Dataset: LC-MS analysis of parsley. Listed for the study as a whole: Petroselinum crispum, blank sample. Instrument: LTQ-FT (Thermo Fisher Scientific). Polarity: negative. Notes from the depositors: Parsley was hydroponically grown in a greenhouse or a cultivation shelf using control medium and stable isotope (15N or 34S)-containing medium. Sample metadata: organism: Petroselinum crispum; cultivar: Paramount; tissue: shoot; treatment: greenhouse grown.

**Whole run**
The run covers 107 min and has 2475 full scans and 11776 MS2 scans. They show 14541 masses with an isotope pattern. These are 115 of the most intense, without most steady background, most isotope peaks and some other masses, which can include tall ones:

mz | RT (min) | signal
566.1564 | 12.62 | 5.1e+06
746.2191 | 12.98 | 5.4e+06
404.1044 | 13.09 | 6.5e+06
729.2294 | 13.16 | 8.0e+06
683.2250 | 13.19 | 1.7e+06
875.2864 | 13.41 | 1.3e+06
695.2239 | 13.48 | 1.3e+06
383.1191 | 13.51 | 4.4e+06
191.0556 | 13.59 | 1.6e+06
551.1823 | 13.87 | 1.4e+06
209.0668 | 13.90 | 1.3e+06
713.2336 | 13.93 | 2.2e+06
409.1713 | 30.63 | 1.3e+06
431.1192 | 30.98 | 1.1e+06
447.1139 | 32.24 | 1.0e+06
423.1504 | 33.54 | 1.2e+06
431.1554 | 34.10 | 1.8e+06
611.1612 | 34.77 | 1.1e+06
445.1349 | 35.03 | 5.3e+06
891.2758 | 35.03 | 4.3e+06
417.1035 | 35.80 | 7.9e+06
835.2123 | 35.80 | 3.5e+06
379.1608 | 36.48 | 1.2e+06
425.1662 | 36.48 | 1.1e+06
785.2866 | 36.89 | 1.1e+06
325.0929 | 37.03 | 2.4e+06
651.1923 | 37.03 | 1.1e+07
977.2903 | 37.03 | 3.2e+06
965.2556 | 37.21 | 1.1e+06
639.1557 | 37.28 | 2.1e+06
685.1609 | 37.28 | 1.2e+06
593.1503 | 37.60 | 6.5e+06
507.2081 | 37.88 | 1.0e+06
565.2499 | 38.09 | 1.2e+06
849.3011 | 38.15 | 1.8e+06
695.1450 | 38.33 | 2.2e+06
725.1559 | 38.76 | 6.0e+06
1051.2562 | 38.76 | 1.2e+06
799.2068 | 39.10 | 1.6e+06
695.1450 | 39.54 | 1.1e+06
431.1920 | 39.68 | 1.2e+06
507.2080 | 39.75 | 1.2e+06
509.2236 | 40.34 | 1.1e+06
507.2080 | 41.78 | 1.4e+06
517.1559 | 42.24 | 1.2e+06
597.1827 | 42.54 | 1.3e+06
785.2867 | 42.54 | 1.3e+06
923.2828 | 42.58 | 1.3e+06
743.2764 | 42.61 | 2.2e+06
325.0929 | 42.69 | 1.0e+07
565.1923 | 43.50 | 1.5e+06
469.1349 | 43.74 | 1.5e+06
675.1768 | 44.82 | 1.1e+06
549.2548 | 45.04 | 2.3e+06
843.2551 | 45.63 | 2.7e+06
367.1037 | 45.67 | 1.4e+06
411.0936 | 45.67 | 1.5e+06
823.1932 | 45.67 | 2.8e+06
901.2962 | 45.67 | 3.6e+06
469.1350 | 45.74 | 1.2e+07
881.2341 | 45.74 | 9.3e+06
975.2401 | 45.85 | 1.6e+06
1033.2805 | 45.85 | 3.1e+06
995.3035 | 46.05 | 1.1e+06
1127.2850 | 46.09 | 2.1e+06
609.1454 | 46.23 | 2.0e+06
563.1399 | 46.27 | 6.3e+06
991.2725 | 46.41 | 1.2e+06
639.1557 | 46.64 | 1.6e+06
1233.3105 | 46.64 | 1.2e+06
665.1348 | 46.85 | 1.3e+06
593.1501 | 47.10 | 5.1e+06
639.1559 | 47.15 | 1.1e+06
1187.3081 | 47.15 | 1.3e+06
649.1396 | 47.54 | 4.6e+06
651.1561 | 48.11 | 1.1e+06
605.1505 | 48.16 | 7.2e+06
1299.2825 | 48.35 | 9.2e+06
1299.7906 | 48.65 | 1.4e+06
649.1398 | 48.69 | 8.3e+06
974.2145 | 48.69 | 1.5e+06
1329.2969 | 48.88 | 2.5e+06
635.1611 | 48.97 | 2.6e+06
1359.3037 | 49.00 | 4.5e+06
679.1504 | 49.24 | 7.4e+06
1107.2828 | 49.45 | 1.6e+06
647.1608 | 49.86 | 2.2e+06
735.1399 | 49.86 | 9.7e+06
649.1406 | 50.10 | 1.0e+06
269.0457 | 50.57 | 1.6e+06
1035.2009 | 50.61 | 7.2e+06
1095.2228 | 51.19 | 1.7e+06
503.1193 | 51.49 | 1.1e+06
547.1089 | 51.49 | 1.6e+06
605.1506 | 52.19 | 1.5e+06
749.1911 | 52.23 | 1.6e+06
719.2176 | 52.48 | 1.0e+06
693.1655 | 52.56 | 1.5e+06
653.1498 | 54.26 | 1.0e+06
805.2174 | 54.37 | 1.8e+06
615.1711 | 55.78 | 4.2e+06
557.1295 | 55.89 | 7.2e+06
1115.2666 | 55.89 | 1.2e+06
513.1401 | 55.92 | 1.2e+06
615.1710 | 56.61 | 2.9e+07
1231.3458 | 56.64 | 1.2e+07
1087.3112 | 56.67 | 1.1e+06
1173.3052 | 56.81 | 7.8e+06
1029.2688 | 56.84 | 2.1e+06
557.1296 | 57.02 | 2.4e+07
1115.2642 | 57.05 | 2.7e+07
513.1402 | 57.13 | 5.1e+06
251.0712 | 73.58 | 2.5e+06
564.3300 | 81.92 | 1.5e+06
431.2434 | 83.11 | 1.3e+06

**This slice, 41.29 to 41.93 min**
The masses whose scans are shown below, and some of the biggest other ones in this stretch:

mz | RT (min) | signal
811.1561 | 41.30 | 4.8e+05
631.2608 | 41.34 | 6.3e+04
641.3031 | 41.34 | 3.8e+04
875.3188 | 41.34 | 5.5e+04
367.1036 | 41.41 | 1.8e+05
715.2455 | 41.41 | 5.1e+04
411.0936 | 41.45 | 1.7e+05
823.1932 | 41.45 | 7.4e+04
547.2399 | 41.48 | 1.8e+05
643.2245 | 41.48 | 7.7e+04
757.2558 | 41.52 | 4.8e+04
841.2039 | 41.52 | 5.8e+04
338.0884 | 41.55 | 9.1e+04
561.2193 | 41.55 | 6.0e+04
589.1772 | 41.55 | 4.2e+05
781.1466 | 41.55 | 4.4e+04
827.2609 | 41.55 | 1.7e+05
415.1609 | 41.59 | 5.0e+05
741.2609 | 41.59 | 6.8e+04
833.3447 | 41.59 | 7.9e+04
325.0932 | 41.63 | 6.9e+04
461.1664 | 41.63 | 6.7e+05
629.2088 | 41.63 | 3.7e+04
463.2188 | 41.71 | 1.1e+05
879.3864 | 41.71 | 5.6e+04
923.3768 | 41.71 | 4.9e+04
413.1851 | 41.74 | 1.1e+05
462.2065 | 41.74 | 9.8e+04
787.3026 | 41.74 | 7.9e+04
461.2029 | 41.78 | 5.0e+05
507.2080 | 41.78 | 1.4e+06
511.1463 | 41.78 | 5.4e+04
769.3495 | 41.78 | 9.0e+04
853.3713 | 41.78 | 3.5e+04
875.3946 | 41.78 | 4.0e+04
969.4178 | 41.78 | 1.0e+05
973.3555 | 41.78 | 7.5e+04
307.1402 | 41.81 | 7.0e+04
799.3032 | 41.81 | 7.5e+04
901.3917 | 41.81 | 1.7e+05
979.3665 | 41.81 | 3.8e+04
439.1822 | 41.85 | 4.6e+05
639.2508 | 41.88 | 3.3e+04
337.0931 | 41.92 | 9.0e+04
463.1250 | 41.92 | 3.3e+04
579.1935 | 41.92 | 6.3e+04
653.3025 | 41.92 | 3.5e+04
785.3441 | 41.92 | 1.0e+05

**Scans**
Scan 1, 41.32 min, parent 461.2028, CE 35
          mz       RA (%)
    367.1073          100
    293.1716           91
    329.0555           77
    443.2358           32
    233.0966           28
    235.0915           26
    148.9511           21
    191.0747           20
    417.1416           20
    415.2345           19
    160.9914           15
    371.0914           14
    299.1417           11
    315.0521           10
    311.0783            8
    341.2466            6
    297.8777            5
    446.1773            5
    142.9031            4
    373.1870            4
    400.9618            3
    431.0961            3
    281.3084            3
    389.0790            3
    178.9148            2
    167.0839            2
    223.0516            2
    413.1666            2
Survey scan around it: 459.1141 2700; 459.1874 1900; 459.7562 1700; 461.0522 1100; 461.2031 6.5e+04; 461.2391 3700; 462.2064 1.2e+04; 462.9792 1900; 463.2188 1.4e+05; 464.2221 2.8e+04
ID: Ion formula probably C21H33O11-. This scan alone may not settle the call. Some main peaks are unassigned, so the spectrum may be mixed.

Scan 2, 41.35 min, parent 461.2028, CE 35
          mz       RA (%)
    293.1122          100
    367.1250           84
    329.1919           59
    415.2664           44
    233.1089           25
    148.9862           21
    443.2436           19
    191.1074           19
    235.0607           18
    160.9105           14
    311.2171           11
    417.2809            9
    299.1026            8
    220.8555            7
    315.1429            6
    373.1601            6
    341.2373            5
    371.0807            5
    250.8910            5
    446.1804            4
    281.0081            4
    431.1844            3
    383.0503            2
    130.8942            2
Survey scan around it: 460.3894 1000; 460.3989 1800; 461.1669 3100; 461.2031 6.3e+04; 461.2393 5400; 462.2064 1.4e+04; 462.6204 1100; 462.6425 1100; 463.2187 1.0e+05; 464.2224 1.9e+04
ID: Ion formula probably C21H33O11-. Another ion of the same compound would help confirm this. Some main peaks are unassigned, so the spectrum may be mixed.

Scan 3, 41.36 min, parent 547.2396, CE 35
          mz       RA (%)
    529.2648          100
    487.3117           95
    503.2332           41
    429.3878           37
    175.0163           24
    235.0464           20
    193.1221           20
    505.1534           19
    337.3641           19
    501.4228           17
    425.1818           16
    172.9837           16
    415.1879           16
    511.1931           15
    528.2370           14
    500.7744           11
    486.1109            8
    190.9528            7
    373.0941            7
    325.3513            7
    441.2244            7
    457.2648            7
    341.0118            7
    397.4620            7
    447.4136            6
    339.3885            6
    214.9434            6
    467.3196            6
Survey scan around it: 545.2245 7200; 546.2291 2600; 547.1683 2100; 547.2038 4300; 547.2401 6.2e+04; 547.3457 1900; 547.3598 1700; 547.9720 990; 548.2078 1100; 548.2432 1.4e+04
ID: Ion formula probably C25H39O13-. This scan alone may not settle the call. Some main peaks are unassigned, so the spectrum may be mixed.

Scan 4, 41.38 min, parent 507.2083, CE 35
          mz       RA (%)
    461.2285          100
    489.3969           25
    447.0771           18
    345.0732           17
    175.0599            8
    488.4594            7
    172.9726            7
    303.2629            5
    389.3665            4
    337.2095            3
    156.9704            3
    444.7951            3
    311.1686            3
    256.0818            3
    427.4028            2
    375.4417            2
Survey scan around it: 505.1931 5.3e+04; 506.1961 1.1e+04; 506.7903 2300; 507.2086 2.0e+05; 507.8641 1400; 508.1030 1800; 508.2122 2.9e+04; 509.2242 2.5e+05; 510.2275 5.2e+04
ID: Ion formula probably C22H35O13-. This scan alone may not settle the call. Some main peaks are unassigned, so the spectrum may be mixed.

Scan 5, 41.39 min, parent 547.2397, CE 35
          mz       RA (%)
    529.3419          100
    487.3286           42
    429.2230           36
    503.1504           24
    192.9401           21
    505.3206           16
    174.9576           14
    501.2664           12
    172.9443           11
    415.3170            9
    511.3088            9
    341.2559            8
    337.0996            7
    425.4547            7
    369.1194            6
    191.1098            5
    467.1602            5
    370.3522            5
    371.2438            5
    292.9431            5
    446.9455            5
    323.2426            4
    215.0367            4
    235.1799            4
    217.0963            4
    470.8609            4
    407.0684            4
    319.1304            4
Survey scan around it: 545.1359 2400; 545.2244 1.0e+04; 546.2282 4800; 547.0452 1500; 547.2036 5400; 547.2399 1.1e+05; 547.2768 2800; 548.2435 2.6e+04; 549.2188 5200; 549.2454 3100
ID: Ion formula probably C25H39O13-. This scan alone may not settle the call. Some main peaks are unassigned, so the spectrum may be mixed.

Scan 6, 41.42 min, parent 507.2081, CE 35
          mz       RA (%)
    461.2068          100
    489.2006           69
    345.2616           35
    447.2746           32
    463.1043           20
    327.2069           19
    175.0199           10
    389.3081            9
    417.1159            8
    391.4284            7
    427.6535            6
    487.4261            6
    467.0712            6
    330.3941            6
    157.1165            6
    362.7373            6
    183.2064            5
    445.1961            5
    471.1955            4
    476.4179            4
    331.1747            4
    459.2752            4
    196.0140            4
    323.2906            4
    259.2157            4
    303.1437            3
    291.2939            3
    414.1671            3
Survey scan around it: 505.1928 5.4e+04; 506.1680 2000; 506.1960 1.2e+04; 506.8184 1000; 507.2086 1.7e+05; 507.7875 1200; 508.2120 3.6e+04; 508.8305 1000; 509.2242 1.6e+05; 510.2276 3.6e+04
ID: Ion formula probably C22H35O13-.

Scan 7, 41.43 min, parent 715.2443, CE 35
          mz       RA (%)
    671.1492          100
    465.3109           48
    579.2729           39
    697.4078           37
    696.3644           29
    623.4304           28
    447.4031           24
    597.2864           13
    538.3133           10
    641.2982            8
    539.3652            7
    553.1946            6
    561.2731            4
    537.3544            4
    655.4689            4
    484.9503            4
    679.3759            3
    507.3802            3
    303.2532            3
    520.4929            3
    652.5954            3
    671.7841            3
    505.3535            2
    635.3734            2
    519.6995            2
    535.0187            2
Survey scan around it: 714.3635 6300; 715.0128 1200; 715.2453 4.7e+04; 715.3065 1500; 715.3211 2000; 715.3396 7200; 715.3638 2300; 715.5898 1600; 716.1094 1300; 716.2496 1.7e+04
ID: Ion formula probably C32H43O18-. Some main peaks are unassigned, so the spectrum may be mixed.

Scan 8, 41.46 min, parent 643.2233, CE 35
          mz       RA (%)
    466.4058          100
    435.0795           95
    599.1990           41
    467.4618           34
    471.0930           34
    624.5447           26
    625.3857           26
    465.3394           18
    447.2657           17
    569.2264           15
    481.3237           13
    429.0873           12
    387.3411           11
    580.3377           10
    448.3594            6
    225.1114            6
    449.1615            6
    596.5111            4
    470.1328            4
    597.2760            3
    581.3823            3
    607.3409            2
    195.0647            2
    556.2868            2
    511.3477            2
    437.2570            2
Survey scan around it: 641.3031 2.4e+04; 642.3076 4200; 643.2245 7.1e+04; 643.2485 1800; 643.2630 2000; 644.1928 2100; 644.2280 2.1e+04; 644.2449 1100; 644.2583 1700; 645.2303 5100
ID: Ion formula probably C29H39O16-. This scan alone may not settle the call. Some main peaks are unassigned, so the spectrum may be mixed.

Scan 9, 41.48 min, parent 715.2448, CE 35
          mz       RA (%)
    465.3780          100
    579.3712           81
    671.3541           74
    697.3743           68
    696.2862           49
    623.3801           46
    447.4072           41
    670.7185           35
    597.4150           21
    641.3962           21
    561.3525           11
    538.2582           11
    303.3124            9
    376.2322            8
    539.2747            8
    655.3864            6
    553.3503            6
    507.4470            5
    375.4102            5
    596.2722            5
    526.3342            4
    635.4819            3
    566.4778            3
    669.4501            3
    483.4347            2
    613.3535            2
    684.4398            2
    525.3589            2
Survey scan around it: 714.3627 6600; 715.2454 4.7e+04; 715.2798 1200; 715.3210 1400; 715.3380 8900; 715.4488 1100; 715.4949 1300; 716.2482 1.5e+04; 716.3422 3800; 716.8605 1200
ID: Ion formula probably C32H43O18-. Some main peaks are unassigned, so the spectrum may be mixed.

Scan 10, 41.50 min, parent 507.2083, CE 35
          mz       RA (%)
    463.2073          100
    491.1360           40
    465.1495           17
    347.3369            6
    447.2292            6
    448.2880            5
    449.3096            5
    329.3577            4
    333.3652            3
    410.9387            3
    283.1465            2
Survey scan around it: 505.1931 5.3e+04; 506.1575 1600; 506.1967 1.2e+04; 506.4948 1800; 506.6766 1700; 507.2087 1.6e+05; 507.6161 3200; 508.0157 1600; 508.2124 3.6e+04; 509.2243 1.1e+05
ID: Ion formula probably C22H35O13-. This scan alone may not settle the call. Some main peaks are unassigned, so the spectrum may be mixed.

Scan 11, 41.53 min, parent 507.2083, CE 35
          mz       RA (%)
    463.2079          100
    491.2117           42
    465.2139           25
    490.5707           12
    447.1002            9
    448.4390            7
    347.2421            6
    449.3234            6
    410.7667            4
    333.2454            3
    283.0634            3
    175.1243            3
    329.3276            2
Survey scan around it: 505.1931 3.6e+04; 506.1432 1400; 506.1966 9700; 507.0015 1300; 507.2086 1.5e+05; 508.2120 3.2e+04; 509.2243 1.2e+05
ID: Ion formula probably C22H35O13-. This scan alone may not settle the call. Some main peaks are unassigned, so the spectrum may be mixed.

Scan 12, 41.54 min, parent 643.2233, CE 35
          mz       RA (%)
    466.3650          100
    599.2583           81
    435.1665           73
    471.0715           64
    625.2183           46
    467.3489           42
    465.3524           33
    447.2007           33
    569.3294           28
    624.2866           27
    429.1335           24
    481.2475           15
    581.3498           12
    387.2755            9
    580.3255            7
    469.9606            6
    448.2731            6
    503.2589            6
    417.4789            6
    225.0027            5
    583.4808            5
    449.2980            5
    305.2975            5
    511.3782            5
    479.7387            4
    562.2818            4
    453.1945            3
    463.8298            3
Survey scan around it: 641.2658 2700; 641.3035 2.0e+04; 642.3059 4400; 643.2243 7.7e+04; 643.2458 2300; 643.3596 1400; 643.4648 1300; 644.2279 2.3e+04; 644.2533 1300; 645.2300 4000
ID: Ion formula probably C29H39O16-. Some main peaks are unassigned, so the spectrum may be mixed.

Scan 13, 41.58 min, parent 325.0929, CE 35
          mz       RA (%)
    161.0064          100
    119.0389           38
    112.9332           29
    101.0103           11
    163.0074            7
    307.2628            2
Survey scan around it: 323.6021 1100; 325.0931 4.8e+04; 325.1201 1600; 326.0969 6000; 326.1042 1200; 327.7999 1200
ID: Ion formula probably C15H17O8-. This scan alone may not settle the call. Some main peaks are unassigned, so the spectrum may be mixed.

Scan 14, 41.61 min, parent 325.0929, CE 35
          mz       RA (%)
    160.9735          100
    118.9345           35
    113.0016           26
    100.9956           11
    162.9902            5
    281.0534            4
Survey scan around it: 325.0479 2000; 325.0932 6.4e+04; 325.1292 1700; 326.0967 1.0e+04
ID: Ion formula probably C15H17O8-. Estimated probability 0.58.
Annotated peaks:
  160.9735 = C4HO7-

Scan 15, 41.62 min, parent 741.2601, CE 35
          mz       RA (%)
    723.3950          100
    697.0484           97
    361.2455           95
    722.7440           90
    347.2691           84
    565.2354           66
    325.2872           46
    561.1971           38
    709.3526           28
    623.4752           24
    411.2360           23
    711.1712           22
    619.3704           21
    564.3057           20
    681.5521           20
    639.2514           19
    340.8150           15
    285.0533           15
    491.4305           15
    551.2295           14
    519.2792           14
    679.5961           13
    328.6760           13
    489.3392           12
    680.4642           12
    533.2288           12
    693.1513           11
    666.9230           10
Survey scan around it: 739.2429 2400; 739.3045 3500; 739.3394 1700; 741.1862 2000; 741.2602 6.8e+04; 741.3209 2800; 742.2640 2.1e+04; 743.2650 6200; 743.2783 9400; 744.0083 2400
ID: Ion formula probably C34H45O18-. This scan alone may not settle the call. Some main peaks are unassigned, so the spectrum may be mixed.

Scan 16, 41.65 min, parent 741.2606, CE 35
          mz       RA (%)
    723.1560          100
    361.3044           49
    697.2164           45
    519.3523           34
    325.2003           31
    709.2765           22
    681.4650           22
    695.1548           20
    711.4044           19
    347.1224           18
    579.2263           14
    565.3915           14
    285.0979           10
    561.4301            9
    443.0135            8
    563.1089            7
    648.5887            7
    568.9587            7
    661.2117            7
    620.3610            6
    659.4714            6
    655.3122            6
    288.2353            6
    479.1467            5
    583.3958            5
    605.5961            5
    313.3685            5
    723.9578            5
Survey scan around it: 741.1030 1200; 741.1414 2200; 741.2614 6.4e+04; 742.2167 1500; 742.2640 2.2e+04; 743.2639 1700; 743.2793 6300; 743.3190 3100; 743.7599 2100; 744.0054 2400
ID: Ion formula probably C34H45O18-. This scan alone may not settle the call. Some main peaks are unassigned, so the spectrum may be mixed.

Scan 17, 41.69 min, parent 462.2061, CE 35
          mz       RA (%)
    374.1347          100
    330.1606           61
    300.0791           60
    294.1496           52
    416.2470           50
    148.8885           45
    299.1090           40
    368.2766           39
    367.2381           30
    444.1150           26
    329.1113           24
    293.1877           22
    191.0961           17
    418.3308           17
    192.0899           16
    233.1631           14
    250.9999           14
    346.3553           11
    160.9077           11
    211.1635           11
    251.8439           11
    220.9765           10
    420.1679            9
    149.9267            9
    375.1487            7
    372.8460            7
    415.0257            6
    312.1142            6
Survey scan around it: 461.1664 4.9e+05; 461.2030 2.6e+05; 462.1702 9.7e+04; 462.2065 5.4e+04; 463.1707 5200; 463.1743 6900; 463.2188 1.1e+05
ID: Candidate ion formulas, none certain: C23H32N3O5S-, score 0.33. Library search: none. The spectrum may be mixed.

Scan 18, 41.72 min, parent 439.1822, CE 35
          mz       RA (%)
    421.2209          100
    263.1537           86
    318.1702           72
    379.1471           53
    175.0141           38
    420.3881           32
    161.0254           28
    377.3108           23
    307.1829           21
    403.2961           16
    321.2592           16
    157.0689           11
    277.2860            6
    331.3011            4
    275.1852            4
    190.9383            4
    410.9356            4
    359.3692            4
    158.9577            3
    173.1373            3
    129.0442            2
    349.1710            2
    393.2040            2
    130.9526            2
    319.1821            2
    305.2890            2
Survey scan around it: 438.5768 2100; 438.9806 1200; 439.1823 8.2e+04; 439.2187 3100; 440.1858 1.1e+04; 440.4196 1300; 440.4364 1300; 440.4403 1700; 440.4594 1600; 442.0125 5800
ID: Ion formula probably C18H31O12-. This scan alone may not settle the call. Some main peaks are unassigned, so the spectrum may be mixed.

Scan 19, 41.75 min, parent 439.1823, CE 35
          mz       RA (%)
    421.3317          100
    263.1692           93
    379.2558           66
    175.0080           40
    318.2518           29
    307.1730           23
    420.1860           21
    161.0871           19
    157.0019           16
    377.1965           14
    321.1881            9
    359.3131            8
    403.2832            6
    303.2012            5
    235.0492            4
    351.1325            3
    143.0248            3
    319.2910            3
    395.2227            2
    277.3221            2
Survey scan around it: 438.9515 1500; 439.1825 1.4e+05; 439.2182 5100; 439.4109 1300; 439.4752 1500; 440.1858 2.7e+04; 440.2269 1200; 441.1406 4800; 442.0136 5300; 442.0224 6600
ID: Ion formula probably C18H31O12-. This scan alone may not settle the call. Some main peaks are unassigned, so the spectrum may be mixed.

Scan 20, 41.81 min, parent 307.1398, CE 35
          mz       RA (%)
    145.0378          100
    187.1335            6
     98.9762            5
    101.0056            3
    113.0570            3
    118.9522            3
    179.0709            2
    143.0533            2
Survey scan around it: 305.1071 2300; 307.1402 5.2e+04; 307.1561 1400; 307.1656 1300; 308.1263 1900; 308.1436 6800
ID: Ion formula probably C13H23O8-. This scan alone may not settle the call. Some main peaks are unassigned, so the spectrum may be mixed.

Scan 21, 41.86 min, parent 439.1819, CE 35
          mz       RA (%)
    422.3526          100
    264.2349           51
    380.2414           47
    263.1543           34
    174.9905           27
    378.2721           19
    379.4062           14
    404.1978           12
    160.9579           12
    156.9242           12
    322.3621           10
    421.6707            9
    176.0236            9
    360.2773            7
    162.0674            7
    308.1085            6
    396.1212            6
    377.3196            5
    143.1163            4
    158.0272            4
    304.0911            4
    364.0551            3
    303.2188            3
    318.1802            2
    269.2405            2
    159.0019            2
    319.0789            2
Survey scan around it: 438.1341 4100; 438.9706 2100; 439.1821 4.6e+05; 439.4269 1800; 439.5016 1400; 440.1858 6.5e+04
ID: Ion formula probably C18H31O12-. This scan alone may not settle the call. Some main peaks are unassigned, so the spectrum may be mixed.

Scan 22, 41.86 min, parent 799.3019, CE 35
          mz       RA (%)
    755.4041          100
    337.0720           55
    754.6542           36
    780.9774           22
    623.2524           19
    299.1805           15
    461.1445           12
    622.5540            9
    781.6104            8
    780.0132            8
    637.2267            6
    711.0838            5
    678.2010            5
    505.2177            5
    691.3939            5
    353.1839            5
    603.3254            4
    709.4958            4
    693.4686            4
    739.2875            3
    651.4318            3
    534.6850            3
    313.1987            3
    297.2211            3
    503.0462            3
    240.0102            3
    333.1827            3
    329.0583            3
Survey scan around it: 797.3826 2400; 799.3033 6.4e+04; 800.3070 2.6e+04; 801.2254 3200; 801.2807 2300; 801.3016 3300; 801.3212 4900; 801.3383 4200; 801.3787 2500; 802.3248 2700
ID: Ion formula probably C37H51O19-. Some main peaks are unassigned, so the spectrum may be mixed.

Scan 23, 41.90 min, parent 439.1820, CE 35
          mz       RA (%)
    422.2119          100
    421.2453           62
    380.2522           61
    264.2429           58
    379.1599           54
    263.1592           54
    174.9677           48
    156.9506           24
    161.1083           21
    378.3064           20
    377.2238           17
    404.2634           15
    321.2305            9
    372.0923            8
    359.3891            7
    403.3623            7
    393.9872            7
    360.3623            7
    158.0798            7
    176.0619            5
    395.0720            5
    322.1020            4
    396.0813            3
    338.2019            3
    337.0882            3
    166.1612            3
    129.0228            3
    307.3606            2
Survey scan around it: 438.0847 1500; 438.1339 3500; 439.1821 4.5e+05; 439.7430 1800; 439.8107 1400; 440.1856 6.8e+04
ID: Ion formula probably C18H31O12-. Some main peaks are unassigned, so the spectrum may be mixed.

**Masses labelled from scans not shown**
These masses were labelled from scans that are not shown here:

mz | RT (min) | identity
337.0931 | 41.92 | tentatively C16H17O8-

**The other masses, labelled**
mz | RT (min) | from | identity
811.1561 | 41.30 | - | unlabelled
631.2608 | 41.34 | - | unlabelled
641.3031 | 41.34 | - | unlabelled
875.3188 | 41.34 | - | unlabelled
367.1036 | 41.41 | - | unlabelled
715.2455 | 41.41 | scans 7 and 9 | tentatively C32H43O18- (the spectrum may be mixed)
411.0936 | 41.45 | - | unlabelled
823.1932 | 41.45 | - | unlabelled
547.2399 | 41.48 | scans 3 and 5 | tentatively C25H39O13- (the spectrum may be mixed)
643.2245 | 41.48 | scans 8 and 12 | tentatively C29H39O16- (the spectrum may be mixed)
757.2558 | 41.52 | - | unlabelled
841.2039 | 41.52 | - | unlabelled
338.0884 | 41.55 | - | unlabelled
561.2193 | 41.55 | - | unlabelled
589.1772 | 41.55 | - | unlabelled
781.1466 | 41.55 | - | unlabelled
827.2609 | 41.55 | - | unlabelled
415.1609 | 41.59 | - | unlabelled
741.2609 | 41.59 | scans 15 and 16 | tentatively C34H45O18- (the spectrum may be mixed)
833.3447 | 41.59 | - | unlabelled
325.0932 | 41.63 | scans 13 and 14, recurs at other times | tentatively C15H17O8- (the spectrum may be mixed) (perhaps background, or a peak's tail)
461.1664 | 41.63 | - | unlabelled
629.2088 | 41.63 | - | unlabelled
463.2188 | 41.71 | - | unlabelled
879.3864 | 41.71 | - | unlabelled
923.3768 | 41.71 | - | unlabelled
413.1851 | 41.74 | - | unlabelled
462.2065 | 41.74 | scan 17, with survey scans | probably an isotope peak of 461.2029
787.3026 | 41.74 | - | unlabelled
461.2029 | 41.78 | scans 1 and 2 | tentatively C21H33O11- (the spectrum may be mixed)
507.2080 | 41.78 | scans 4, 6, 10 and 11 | tentatively C22H35O13- (the spectrum may be mixed)
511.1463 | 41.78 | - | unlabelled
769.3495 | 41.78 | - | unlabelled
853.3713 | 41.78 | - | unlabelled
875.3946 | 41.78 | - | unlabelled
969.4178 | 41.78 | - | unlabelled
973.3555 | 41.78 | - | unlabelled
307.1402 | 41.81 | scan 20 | tentatively C13H23O8- (the spectrum may be mixed)
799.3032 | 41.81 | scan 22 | tentatively C37H51O19- (the spectrum may be mixed)
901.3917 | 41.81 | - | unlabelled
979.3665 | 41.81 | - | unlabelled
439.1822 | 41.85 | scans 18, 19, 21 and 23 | tentatively C18H31O12- (the spectrum may be mixed)
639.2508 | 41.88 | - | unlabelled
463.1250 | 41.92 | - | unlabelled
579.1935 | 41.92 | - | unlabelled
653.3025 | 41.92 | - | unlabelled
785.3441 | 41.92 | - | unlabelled